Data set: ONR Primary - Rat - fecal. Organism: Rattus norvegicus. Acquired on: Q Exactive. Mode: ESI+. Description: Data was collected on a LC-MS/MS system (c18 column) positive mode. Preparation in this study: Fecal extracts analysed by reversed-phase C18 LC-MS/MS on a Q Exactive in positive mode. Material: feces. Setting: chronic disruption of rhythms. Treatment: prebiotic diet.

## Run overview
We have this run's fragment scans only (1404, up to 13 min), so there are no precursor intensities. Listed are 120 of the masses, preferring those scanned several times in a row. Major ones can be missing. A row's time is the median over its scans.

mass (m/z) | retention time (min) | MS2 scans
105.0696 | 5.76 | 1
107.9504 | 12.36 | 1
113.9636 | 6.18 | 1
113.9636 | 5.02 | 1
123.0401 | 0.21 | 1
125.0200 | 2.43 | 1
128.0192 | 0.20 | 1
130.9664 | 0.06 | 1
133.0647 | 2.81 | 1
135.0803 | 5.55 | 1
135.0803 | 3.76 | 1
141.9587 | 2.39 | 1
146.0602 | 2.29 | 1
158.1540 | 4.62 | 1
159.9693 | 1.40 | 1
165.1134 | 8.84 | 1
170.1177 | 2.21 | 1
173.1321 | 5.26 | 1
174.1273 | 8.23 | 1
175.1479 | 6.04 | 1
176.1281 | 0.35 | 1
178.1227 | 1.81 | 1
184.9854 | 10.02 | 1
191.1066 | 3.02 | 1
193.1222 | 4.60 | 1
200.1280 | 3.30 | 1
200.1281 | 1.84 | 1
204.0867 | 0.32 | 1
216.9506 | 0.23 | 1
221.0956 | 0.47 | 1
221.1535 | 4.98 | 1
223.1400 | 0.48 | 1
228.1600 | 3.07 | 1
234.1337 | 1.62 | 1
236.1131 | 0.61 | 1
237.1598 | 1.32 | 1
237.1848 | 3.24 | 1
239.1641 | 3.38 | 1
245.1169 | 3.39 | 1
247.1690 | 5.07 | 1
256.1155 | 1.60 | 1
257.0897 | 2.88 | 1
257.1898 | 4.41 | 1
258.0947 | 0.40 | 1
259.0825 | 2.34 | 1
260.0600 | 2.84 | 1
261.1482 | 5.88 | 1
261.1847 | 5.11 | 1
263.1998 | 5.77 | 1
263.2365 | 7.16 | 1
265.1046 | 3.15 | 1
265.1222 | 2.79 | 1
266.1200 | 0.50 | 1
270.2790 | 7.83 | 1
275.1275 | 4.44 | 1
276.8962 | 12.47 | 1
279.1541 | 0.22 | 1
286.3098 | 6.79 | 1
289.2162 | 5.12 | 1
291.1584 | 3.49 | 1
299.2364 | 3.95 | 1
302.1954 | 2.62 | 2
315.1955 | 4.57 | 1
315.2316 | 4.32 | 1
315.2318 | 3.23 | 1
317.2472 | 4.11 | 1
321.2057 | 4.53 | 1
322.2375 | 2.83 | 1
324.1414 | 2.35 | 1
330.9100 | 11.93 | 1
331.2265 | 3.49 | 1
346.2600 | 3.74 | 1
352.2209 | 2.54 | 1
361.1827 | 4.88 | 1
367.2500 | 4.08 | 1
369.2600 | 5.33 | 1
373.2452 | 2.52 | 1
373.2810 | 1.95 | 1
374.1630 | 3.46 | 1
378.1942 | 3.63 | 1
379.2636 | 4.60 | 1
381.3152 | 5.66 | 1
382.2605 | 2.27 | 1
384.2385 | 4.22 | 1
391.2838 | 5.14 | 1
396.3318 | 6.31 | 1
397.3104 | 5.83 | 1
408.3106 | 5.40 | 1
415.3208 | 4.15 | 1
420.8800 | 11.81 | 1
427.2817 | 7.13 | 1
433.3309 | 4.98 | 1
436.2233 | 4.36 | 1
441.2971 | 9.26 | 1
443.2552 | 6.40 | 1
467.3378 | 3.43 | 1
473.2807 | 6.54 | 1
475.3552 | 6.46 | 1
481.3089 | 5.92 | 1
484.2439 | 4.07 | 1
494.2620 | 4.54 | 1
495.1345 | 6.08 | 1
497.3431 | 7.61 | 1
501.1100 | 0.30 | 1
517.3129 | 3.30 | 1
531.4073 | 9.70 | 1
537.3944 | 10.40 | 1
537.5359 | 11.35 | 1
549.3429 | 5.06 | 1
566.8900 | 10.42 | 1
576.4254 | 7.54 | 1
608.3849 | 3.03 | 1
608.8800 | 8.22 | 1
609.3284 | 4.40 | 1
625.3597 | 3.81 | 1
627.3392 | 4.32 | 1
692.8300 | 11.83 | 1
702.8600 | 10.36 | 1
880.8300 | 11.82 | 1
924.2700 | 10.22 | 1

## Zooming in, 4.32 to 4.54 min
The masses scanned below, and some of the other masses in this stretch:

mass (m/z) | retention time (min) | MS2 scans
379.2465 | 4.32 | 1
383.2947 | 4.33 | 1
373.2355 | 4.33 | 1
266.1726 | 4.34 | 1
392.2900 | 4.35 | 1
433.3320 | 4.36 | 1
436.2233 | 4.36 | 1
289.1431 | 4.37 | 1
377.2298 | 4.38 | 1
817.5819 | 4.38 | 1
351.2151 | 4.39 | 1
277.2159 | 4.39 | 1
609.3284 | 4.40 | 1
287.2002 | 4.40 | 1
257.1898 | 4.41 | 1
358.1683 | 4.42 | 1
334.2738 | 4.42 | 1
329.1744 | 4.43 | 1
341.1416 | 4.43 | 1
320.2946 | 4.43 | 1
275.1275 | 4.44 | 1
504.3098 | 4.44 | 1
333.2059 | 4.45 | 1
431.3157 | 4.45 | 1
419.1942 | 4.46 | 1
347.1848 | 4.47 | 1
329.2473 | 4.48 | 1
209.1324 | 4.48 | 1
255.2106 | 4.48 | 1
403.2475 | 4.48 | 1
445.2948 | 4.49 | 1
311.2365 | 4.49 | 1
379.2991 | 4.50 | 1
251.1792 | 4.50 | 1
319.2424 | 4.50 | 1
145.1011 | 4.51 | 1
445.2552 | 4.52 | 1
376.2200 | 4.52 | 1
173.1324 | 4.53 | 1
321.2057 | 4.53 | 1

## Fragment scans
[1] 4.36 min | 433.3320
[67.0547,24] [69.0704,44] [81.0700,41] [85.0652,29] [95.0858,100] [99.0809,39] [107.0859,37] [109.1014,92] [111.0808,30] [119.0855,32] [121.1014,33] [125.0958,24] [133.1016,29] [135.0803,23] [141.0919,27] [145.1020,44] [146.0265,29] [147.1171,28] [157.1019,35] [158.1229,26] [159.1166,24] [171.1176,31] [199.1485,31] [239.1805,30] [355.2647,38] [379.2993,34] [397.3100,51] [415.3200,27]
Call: Ion formula C27H45O4+; adduct and structure open. Class: Steroids and steroid derivatives.
Annotated peaks: 415.3200 C27H43O3+ loss of H2O; 397.3100 C27H41O2+ loss of 2 H2O; 379.2993 C27H39O+ loss of 3 H2O; 355.2647 C24H35O2+; 199.1485 C15H19+; 171.1176 C13H15+; 159.1166 C12H15+; 157.1019 C12H13+; 147.1171 C11H15+; 145.1020 C11H13+; 141.0919 C8H13O2+; 135.0803 C9H11O+; 133.1016 C10H13+; 125.0958 C8H13O+; 121.1014 C9H13+; 119.0855 C9H11+; 111.0808 C7H11O+; 109.1014 C8H13+; 107.0859 C8H11+; 99.0809 C6H11O+; 95.0858 C7H11+; 85.0652 C5H9O+; 81.0700 C6H9+; 69.0704 C5H9+; 67.0547 C5H7+

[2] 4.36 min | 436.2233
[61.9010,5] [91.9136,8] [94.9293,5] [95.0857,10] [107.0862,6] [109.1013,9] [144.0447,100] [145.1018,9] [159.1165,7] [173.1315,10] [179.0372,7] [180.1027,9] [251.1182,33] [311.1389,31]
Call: Ion formula C25H30N3O4+; adduct and structure open. Class: Indoles and derivatives.
Annotated peaks: 311.1389 C18H19N2O3+; 251.1182 C16H15N2O+; 180.1027 C10H14NO2+; 159.1165 C12H15+; 145.1018 C11H13+; 144.0447 C9H6NO+; 109.1013 C8H13+; 107.0862 C8H11+; 95.0857 C7H11+

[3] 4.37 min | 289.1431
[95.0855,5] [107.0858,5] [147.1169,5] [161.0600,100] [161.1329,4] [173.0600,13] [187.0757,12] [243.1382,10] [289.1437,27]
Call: Ion formula C17H21O4+; adduct and structure open.
Annotated peaks: 289.1437 C17H21O4+ (precursor); 243.1382 C16H19O2+ loss of CH2O2; 187.0757 C12H11O2+; 173.0600 C11H9O2+; 161.1329 C12H17+; 161.0600 C10H9O2+; 147.1169 C11H15+; 107.0858 C8H11+; 95.0855 C7H11+

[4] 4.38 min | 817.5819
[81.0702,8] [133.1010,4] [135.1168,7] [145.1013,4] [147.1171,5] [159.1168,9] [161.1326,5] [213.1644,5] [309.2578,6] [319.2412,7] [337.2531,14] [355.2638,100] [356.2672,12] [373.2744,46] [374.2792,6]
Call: Ion formula C48H81O10+; adduct and structure open.
Annotated peaks: 373.2744 C24H37O3+; 355.2638 C24H35O2+; 337.2531 C24H33O+; 319.2412 C24H31+; 309.2578 C23H33+; 213.1644 C16H21+; 161.1326 C12H17+; 159.1168 C12H15+; 147.1171 C11H15+; 145.1013 C11H13+; 135.1168 C10H15+; 133.1010 C10H13+; 81.0702 C6H9+

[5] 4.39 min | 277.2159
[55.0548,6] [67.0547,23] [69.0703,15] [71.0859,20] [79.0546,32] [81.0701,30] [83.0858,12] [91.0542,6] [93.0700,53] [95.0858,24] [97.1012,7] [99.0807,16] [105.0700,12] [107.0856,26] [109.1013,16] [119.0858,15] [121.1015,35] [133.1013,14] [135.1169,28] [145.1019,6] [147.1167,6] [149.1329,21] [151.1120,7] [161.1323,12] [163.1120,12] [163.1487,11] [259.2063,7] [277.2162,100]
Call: Ion formula C18H29O2+; adduct and structure open.
Annotated peaks: 277.2162 C18H29O2+ (precursor); 259.2063 C18H27O+ loss of H2O; 163.1487 C12H19+; 163.1120 C11H15O+; 161.1323 C12H17+; 151.1120 C10H15O+; 149.1329 C11H17+; 147.1167 C11H15+; 145.1019 C11H13+; 135.1169 C10H15+; 133.1013 C10H13+; 121.1015 C9H13+; 119.0858 C9H11+; 109.1013 C8H13+; 107.0856 C8H11+; 105.0700 C8H9+; 99.0807 C6H11O+; 97.1012 C7H13+; 95.0858 C7H11+; 93.0700 C7H9+; 91.0542 C7H7+; 83.0858 C6H11+; 81.0701 C6H9+; 79.0546 C6H7+; 71.0859 C5H11+; 69.0703 C5H9+; 67.0547 C5H7+; 55.0548 C4H7+

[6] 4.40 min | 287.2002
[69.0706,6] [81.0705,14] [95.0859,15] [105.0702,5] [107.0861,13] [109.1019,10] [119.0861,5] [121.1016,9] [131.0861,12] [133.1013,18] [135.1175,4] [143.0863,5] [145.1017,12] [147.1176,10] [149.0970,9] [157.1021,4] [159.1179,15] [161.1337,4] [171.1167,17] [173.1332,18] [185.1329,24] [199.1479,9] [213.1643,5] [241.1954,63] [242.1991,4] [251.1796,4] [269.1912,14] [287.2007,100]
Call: Ion formula C19H27O2+; adduct and structure open.
Annotated peaks: 287.2007 C19H27O2+ (precursor); 269.1912 C19H25O+ loss of H2O; 251.1796 C19H23+ loss of 2 H2O; 241.1954 C18H25+ loss of CH2O2; 213.1643 C16H21+ loss of C3H6O2; 199.1479 C15H19+ loss of C4H8O2; 185.1329 C14H17+; 173.1332 C13H17+; 171.1167 C13H15+; 159.1179 C12H15+; 157.1021 C12H13+; 149.0970 C10H13O+; 147.1176 C11H15+; 145.1017 C11H13+; 143.0863 C11H11+; 135.1175 C10H15+; 133.1013 C10H13+; 131.0861 C10H11+; 121.1016 C9H13+; 119.0861 C9H11+; 109.1019 C8H13+; 107.0861 C8H11+; 105.0702 C8H9+; 95.0859 C7H11+; 81.0705 C6H9+; 69.0706 C5H9+

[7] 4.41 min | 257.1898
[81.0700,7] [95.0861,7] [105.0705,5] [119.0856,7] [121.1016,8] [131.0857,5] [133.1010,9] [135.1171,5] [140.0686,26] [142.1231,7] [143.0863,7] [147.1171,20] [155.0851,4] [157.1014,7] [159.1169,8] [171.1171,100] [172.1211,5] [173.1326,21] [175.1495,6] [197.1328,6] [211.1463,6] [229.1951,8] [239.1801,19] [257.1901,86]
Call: Ion formula C18H25O+; adduct and structure open.
Annotated peaks: 257.1901 C18H25O+ (precursor); 239.1801 C18H23+ loss of H2O; 229.1951 C17H25+ loss of CO; 197.1328 C15H17+ loss of C3H8O; 173.1326 C13H17+ loss of C5H8O; 171.1171 C13H15+ loss of C5H10O; 159.1169 C12H15+ loss of C6H10O; 157.1014 C12H13+; 155.0851 C12H11+; 147.1171 C11H15+; 143.0863 C11H11+; 135.1171 C10H15+; 133.1010 C10H13+; 131.0857 C10H11+; 121.1016 C9H13+; 119.0856 C9H11+; 105.0705 C8H9+; 95.0861 C7H11+; 81.0700 C6H9+

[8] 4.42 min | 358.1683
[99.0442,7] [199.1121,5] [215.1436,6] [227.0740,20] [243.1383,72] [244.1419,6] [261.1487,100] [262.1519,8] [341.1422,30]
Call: Ion formula C17H28NO5S+; adduct and structure open.
Annotated peaks: 341.1422 C17H25O5S+ loss of NH3; 261.1487 C16H21O3+; 243.1383 C16H19O2+; 227.0740 C11H15O3S+; 215.1436 C15H19O+; 199.1121 C14H15O+; 99.0442 C5H7O2+

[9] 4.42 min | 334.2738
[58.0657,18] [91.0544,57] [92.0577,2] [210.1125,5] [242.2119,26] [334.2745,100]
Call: C21H36NO2+; most likely C21H36NO2 as [M]+. No structure assigned. Class: Benzene and substituted derivatives.
Annotated peaks: 334.2745 C21H36NO2+ (precursor); 242.2119 C14H28NO2+ loss of C7H8; 91.0544 C7H7+; 58.0657 C3H8N+
Chance of each structure for C21H36NO2 [M]+: C[N+](C)(CCCCCCCCCCCC(=O)O)Cc1ccccc1 (in silico) 22%; other 78%

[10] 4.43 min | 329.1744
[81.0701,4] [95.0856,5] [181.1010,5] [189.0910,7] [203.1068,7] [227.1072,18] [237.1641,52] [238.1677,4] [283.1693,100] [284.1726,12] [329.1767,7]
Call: Ion formula C20H25O4+; adduct and structure open.
Annotated peaks: 329.1767 C20H25O4+ (precursor); 283.1693 C19H23O2+ loss of CH2O2; 237.1641 C18H21+ loss of C2H4O4; 227.1072 C15H15O2+; 203.1068 C13H15O2+; 189.0910 C12H13O2+; 181.1010 C14H13+; 95.0856 C7H11+; 81.0701 C6H9+

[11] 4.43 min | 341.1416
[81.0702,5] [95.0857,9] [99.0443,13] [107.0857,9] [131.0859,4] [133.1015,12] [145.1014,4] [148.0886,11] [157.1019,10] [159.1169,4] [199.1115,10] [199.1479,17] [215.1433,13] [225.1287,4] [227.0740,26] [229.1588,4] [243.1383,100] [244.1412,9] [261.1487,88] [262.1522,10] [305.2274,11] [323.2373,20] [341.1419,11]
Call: Ion formula C17H25O5S+; adduct and structure open. Another ion of the same compound would help confirm this.
Annotated peaks: 341.1419 C17H25O5S+ (precursor); 261.1487 C16H21O3+ loss of CH4O2S; 243.1383 C16H19O2+; 229.1588 C16H21O+; 227.0740 C11H15O3S+; 215.1433 C15H19O+; 199.1479 C15H19+; 199.1115 C14H15O+; 159.1169 C12H15+; 157.1019 C12H13+; 148.0886 C10H12O+•; 145.1014 C11H13+; 133.1015 C10H13+; 131.0859 C10H11+; 107.0857 C8H11+; 99.0443 C5H7O2+; 95.0857 C7H11+; 81.0702 C6H9+

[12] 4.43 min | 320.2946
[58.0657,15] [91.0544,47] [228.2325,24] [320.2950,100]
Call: C21H38NO+; most likely C21H38NO as [M]+. No structure assigned. Class: Benzene and substituted derivatives.
Annotated peaks: 320.2950 C21H38NO+ (precursor); 228.2325 C14H30NO+ loss of C7H8; 91.0544 C7H7+; 58.0657 C3H8N+
Chance of each structure for C21H38NO [M]+: benzyl-(12-hydroxydodecyl)-dimethylazanium, C[N+](C)(CCCCCCCCCCCCO)Cc1ccccc1 48%; benzyl-(2-hydroxydodecyl)-dimethylazanium, CCCCCCCCCCC(O)C[N+](C)(C)Cc1ccccc1 12%; benzyl-(11-hydroxydodecyl)-dimethylazanium, CC(O)CCCCCCCCCC[N+](C)(C)Cc1ccccc1 10%; other 30%

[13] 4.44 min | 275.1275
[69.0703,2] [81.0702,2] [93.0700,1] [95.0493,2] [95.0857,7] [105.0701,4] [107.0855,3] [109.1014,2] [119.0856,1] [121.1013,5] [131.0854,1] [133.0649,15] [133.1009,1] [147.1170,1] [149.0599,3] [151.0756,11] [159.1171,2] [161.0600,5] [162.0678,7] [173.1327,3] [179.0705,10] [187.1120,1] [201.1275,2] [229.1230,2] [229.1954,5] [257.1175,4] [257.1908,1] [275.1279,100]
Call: Ion formula C16H19O4+; adduct and structure open.
Annotated peaks: 275.1279 C16H19O4+ (precursor); 257.1175 C16H17O3+ loss of H2O; 229.1230 C15H17O2+ loss of CH2O2; 201.1275 C14H17O+ loss of C2H2O3; 187.1120 C13H15O+ loss of C3H4O3; 179.0705 C10H11O3+ loss of C6H8O; 173.1327 C13H17+; 162.0678 C10H10O2+•; 161.0600 C10H9O2+; 159.1171 C12H15+; 151.0756 C9H11O2+; 149.0599 C9H9O2+; 147.1170 C11H15+; 133.1009 C10H13+; 133.0649 C9H9O+; 131.0854 C10H11+; 121.1013 C9H13+; 119.0856 C9H11+; 109.1014 C8H13+; 107.0855 C8H11+; 105.0701 C8H9+; 95.0857 C7H11+; 95.0493 C6H7O+; 93.0700 C7H9+; 81.0702 C6H9+; 69.0703 C5H9+

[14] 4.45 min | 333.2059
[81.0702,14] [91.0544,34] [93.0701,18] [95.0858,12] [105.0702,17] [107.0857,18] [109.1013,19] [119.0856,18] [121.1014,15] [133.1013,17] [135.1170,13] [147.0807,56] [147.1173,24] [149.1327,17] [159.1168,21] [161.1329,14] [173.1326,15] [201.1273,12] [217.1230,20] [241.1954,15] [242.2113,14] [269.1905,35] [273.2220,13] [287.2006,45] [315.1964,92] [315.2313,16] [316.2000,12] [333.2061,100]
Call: C20H29O4+; most likely C20H28O4 as [M+H]+. No structure assigned.
Annotated peaks: 333.2061 C20H29O4+ (precursor); 315.1964 C20H27O3+ loss of H2O; 287.2006 C19H27O2+ loss of CH2O2; 269.1905 C19H25O+ loss of CH2O2 + H2O; 241.1954 C18H25+ loss of C2H4O4; 217.1230 C14H17O2+; 201.1273 C14H17O+; 173.1326 C13H17+; 161.1329 C12H17+; 159.1168 C12H15+; 149.1327 C11H17+; 147.1173 C11H15+; 147.0807 C10H11O+; 135.1170 C10H15+; 133.1013 C10H13+; 121.1014 C9H13+; 119.0856 C9H11+; 109.1013 C8H13+; 107.0857 C8H11+; 105.0702 C8H9+; 95.0858 C7H11+; 93.0701 C7H9+; 91.0544 C7H7+; 81.0702 C6H9+
Chance of each structure for C20H28O4 [M+H]+: C=C1C(=O)C23CCC4C(C)(C(=O)O)CCCC4(C)C2CCC1(O)C3 8%; CC(C)(O)c1ccc2c(c1)C(O)CC1C(C)(C(=O)O)CCCC21C 8%; 9-Hydroxy-15-oxokaur-16-en-19-oic acid, C=C1C(=O)C23CCC4C(C)(C(=O)O)CCCC4(C)C2(O)CCC1C3 7%; C=C1C(=O)C23CCC4C(C)(C(=O)O)CCCC4(C)C2C(O)CC1C3 4%; CC1(C(=O)O)CCCC2(C)C3CCC4(O)CC3(C=C4C=O)CCC12 3%; other 70%

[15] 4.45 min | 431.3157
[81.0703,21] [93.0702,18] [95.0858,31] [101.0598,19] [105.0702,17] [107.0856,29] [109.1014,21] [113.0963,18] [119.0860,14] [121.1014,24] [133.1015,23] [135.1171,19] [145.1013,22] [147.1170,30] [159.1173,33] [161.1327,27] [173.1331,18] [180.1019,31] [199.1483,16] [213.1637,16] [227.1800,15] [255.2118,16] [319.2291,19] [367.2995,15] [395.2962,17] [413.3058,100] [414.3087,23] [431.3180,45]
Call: Ion formula C27H43O4+; adduct and structure open.
Annotated peaks: 431.3180 C27H43O4+ (precursor); 413.3058 C27H41O3+ loss of H2O; 395.2962 C27H39O2+ loss of 2 H2O; 367.2995 C26H39O+ loss of CH2O2 + H2O; 255.2118 C19H27+; 227.1800 C17H23+; 213.1637 C16H21+; 199.1483 C15H19+; 173.1331 C13H17+; 161.1327 C12H17+; 159.1173 C12H15+; 147.1170 C11H15+; 145.1013 C11H13+; 135.1171 C10H15+; 133.1015 C10H13+; 121.1014 C9H13+; 119.0860 C9H11+; 113.0963 C7H13O+; 109.1014 C8H13+; 107.0856 C8H11+; 105.0702 C8H9+; 101.0598 C5H9O2+; 95.0858 C7H11+; 93.0702 C7H9+; 81.0703 C6H9+

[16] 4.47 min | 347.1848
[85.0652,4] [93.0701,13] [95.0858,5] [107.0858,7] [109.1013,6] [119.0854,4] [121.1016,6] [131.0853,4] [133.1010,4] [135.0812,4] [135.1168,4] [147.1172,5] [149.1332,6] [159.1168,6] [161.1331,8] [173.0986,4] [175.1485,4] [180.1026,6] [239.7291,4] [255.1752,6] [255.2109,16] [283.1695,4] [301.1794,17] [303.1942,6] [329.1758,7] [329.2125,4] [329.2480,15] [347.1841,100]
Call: Ion formula C20H27O5+; adduct and structure open.
Annotated peaks: 347.1841 C20H27O5+ (precursor); 329.1758 C20H25O4+ loss of H2O; 301.1794 C19H25O3+ loss of CH2O2; 283.1695 C19H23O2+ loss of CH2O2 + H2O; 255.1752 C18H23O+ loss of C2H4O4; 175.1485 C13H19+; 161.1331 C12H17+; 159.1168 C12H15+; 149.1332 C11H17+; 147.1172 C11H15+; 135.1168 C10H15+; 135.0812 C9H11O+; 133.1010 C10H13+; 131.0853 C10H11+; 121.1016 C9H13+; 119.0854 C9H11+; 109.1013 C8H13+; 107.0858 C8H11+; 95.0858 C7H11+; 93.0701 C7H9+; 85.0652 C5H9O+

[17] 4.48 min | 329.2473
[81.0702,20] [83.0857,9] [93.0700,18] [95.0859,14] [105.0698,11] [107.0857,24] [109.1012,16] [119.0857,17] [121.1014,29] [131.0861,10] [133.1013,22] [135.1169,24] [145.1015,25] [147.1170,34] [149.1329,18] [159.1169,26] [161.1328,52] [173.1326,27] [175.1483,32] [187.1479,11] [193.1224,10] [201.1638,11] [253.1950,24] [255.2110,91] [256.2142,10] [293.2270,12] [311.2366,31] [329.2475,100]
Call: Ion formula C22H33O2+; adduct and structure open.
Annotated peaks: 329.2475 C22H33O2+ (precursor); 311.2366 C22H31O+ loss of H2O; 293.2270 C22H29+ loss of 2 H2O; 255.2110 C19H27+ loss of C3H6O2; 253.1950 C19H25+ loss of C3H8O2; 201.1638 C15H21+; 193.1224 C12H17O2+; 187.1479 C14H19+; 175.1483 C13H19+; 173.1326 C13H17+; 161.1328 C12H17+; 159.1169 C12H15+; 149.1329 C11H17+; 147.1170 C11H15+; 145.1015 C11H13+; 135.1169 C10H15+; 133.1013 C10H13+; 131.0861 C10H11+; 121.1014 C9H13+; 119.0857 C9H11+; 109.1012 C8H13+; 107.0857 C8H11+; 105.0698 C8H9+; 95.0859 C7H11+; 93.0700 C7H9+; 83.0857 C6H11+; 81.0702 C6H9+

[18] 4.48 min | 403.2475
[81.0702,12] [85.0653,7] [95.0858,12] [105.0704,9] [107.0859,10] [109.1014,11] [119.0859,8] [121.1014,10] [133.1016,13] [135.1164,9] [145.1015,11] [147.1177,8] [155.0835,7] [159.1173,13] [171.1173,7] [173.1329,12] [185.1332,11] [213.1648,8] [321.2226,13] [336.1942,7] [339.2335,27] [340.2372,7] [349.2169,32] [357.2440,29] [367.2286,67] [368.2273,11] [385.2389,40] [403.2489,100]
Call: Ion formula C24H35O5+; adduct and structure open. Class: Steroids and steroid derivatives.
Annotated peaks: 403.2489 C24H35O5+ (precursor); 385.2389 C24H33O4+ loss of H2O; 367.2286 C24H31O3+ loss of 2 H2O; 357.2440 C23H33O3+ loss of CH2O2; 349.2169 C24H29O2+ loss of 3 H2O; 339.2335 C23H31O2+ loss of CH2O2 + H2O; 336.1942 C19H28O5+•; 321.2226 C23H29O+; 213.1648 C16H21+; 185.1332 C14H17+; 173.1329 C13H17+; 171.1173 C13H15+; 159.1173 C12H15+; 147.1177 C11H15+; 145.1015 C11H13+; 135.1164 C10H15+; 133.1016 C10H13+; 121.1014 C9H13+; 119.0859 C9H11+; 109.1014 C8H13+; 107.0859 C8H11+; 105.0704 C8H9+; 95.0858 C7H11+; 85.0653 C5H9O+; 81.0702 C6H9+

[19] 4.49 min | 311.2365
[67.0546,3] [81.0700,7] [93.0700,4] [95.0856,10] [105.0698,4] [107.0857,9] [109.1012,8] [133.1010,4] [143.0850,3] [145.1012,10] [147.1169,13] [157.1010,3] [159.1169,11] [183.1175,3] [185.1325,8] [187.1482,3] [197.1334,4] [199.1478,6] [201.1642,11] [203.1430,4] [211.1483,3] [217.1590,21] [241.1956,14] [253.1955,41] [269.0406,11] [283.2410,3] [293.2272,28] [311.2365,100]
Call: Ion formula C22H31O+; adduct and structure open.
Annotated peaks: 311.2365 C22H31O+ (precursor); 293.2272 C22H29+ loss of H2O; 283.2410 C21H31+ loss of CO; 253.1955 C19H25+ loss of C3H6O; 241.1956 C18H25+ loss of C4H6O; 217.1590 C15H21O+ loss of C7H10; 211.1483 C16H19+; 203.1430 C14H19O+; 201.1642 C15H21+; 199.1478 C15H19+; 197.1334 C15H17+; 187.1482 C14H19+; 185.1325 C14H17+; 183.1175 C14H15+; 159.1169 C12H15+; 157.1010 C12H13+; 147.1169 C11H15+; 145.1012 C11H13+; 143.0850 C11H11+; 133.1010 C10H13+; 109.1012 C8H13+; 107.0857 C8H11+; 105.0698 C8H9+; 95.0856 C7H11+; 93.0700 C7H9+; 81.0700 C6H9+; 67.0546 C5H7+

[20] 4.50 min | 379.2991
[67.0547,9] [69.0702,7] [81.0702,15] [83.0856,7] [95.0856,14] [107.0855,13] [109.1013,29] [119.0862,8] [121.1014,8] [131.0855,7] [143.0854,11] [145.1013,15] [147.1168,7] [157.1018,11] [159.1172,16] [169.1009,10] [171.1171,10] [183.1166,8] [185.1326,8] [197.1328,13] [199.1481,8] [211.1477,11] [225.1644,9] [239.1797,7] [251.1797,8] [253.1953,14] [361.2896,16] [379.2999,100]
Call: Ion formula C27H39O+; adduct and structure open.
Annotated peaks: 379.2999 C27H39O+ (precursor); 361.2896 C27H37+ loss of H2O; 253.1953 C19H25+; 251.1797 C19H23+; 239.1797 C18H23+; 225.1644 C17H21+; 211.1477 C16H19+; 199.1481 C15H19+; 197.1328 C15H17+; 185.1326 C14H17+; 183.1166 C14H15+; 171.1171 C13H15+; 169.1009 C13H13+; 159.1172 C12H15+; 157.1018 C12H13+; 147.1168 C11H15+; 145.1013 C11H13+; 143.0854 C11H11+; 131.0855 C10H11+; 121.1014 C9H13+; 119.0862 C9H11+; 109.1013 C8H13+; 107.0855 C8H11+; 95.0856 C7H11+; 83.0856 C6H11+; 81.0702 C6H9+; 69.0702 C5H9+; 67.0547 C5H7+

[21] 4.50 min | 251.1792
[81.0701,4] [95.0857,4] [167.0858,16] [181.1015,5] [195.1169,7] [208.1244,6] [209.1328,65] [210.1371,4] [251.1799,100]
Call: Ion formula C19H23+; adduct and structure open.
Annotated peaks: 251.1799 C19H23+ (precursor); 209.1328 C16H17+ loss of C3H6; 195.1169 C15H15+ loss of C4H8; 181.1015 C14H13+ loss of C5H10; 167.0858 C13H11+ loss of C6H12; 95.0857 C7H11+; 81.0701 C6H9+

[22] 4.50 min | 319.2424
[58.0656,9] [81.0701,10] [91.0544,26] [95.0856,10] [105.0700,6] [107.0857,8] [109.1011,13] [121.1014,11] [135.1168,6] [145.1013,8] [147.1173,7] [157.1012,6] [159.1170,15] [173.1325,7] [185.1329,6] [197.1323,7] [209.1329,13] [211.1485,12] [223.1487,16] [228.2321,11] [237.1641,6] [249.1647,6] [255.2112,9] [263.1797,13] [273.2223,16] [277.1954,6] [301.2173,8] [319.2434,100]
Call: Ion formula C24H31+; adduct and structure open.
Annotated peaks: 319.2434 C24H31+ (precursor); 277.1954 C21H25+ loss of C3H6; 263.1797 C20H23+ loss of C4H8; 255.2112 C19H27+ loss of C5H4; 249.1647 C19H21+ loss of C5H10; 237.1641 C18H21+ loss of C6H10; 223.1487 C17H19+ loss of C7H12; 211.1485 C16H19+; 209.1329 C16H17+; 197.1323 C15H17+; 185.1329 C14H17+; 173.1325 C13H17+; 159.1170 C12H15+; 157.1012 C12H13+; 147.1173 C11H15+; 145.1013 C11H13+; 135.1168 C10H15+; 121.1014 C9H13+; 109.1011 C8H13+; 107.0857 C8H11+; 105.0700 C8H9+; 95.0856 C7H11+; 91.0544 C7H7+; 81.0701 C6H9+

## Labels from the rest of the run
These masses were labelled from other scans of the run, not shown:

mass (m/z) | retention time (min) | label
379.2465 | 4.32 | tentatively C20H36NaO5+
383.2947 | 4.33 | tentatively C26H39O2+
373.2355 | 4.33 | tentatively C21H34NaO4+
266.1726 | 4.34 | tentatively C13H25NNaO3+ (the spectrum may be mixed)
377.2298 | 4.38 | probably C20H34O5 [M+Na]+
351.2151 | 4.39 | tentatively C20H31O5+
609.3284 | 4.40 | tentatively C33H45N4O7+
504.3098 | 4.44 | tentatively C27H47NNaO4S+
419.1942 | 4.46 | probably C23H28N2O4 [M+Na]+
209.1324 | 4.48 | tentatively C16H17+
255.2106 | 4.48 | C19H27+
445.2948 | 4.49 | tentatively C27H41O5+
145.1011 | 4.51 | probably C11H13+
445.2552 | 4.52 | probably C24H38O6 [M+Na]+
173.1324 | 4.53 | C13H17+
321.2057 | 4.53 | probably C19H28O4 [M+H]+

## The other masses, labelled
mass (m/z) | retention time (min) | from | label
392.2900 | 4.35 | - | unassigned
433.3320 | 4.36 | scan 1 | C27H45O4+
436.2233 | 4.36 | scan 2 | C25H30N3O4+
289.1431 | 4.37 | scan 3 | C17H21O4+
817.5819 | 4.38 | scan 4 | C48H81O10+
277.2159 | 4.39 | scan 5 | C18H29O2+
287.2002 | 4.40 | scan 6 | C19H27O2+
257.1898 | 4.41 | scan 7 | C18H25O+
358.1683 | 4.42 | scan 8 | C17H28NO5S+
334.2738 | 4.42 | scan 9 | probably C21H36NO2 [M]+
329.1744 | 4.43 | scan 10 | C20H25O4+
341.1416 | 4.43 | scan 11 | probably C17H25O5S+
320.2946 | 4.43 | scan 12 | probably C21H38NO [M]+
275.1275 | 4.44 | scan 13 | C16H19O4+
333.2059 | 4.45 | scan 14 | probably C20H28O4 [M+H]+
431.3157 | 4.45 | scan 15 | C27H43O4+
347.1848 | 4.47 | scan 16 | C20H27O5+
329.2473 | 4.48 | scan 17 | C22H33O2+
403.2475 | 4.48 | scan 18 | C24H35O5+
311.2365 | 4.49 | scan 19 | C22H31O+
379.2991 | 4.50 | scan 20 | C27H39O+
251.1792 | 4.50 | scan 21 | C19H23+
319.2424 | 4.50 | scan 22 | C24H31+
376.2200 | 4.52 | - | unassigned